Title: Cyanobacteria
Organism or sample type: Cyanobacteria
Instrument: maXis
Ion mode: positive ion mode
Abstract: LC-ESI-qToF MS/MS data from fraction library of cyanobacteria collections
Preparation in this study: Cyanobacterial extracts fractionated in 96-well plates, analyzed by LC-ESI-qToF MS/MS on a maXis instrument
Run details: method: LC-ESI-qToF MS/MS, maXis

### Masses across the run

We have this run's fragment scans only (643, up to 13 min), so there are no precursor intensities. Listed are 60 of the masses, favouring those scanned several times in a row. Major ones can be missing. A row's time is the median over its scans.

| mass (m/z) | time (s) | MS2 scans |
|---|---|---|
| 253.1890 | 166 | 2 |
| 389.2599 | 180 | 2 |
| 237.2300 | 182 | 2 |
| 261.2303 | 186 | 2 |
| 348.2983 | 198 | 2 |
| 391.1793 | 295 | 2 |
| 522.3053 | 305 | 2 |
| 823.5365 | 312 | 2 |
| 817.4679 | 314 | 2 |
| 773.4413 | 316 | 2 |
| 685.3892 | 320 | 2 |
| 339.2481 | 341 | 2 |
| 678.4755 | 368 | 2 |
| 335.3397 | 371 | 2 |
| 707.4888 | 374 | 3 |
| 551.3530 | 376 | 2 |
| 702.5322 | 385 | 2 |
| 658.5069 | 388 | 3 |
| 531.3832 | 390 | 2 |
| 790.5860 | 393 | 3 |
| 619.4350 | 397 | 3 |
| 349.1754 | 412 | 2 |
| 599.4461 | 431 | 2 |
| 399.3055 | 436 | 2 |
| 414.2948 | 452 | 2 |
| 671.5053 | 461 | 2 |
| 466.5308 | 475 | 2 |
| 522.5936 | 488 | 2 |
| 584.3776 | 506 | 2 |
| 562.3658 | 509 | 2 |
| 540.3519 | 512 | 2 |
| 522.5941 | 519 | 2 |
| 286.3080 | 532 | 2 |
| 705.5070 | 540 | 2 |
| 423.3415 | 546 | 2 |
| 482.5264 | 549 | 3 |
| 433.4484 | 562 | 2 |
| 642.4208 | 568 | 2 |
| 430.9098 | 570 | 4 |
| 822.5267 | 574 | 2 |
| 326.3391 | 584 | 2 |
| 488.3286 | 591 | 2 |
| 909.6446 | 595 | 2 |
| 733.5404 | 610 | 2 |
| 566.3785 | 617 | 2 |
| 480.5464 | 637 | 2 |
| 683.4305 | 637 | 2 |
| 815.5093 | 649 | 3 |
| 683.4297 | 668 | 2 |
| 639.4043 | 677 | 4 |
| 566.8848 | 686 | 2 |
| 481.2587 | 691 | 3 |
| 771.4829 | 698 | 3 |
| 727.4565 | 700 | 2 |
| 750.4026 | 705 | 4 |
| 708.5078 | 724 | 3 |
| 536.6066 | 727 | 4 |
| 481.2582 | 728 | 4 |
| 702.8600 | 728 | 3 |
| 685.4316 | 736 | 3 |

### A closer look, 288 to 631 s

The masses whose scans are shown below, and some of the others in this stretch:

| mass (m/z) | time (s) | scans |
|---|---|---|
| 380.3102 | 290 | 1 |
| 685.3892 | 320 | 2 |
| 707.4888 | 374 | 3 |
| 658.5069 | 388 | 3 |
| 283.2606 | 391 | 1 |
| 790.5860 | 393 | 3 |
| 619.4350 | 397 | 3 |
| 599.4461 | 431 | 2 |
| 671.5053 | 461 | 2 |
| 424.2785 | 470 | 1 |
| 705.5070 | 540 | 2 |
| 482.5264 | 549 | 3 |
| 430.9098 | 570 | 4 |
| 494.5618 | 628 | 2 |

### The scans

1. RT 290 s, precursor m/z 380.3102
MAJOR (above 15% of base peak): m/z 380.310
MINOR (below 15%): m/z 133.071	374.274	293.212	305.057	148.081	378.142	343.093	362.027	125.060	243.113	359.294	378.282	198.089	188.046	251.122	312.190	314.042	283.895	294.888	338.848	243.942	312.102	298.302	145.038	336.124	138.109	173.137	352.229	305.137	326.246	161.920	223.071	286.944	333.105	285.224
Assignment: Best ion formula, uncertain: C21H43NNaO3+. This ion alone may not settle the call.

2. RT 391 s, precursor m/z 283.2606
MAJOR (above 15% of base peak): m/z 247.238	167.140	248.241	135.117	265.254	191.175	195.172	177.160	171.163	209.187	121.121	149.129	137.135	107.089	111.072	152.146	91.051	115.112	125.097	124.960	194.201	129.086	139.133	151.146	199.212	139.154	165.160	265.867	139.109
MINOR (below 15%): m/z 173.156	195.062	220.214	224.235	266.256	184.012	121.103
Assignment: Best ion formula, uncertain: C18H35O2+. Some main peaks are unassigned, so the spectrum may be mixed.

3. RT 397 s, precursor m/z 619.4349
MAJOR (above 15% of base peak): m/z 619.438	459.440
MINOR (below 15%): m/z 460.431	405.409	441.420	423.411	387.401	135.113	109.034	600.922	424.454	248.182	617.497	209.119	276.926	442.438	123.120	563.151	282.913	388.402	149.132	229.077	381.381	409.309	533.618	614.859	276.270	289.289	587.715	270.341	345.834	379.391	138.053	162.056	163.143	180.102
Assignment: Best ion formula, uncertain: C31H64NaO10+. This ion alone may not settle the call. Estimated probability 0.55.
Assigned peaks: 149.132 = C11H17+ | 209.119 = C12H17O3+ | 379.391 = C26H51O+ | 387.401 = C28H51+ | 459.440 = C28H59O4+ | 619.438 = precursor

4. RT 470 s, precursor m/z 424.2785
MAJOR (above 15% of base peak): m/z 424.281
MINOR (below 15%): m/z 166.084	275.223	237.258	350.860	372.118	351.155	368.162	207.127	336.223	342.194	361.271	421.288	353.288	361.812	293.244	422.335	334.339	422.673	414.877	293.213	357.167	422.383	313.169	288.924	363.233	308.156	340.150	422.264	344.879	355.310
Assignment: Best ion formula, uncertain: C25H39NNaO3+. This ion alone may not settle the call.

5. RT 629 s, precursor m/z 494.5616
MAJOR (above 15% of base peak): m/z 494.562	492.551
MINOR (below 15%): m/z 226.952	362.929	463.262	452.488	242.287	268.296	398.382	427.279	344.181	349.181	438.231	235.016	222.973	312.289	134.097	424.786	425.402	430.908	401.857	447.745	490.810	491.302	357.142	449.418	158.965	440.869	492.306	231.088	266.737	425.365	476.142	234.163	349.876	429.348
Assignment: Best ion formula, uncertain: C34H72N+. A better scan would help confirm this.

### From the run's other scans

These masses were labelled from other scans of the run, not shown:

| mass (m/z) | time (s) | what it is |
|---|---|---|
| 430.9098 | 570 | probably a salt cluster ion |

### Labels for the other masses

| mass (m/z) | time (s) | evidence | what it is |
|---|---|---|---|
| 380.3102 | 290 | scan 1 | tentatively C21H43NNaO3+ |
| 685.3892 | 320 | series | probably a PEG-type polymer or detergent, one of a series with steps of C2H4O |
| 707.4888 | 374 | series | probably a PEG-type polymer or detergent, one of a series with steps of C2H4O |
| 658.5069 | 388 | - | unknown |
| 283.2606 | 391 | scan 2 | tentatively C18H35O2+ (the spectrum may be mixed) |
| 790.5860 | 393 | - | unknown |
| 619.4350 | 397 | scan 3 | tentatively C31H64NaO10+, in a PEG-type series, so probably a contaminant |
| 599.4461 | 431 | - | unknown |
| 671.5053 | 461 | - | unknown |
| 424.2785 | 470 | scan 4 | tentatively C25H39NNaO3+ |
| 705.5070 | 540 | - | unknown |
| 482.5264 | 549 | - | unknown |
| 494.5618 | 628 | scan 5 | tentatively C34H72N+ |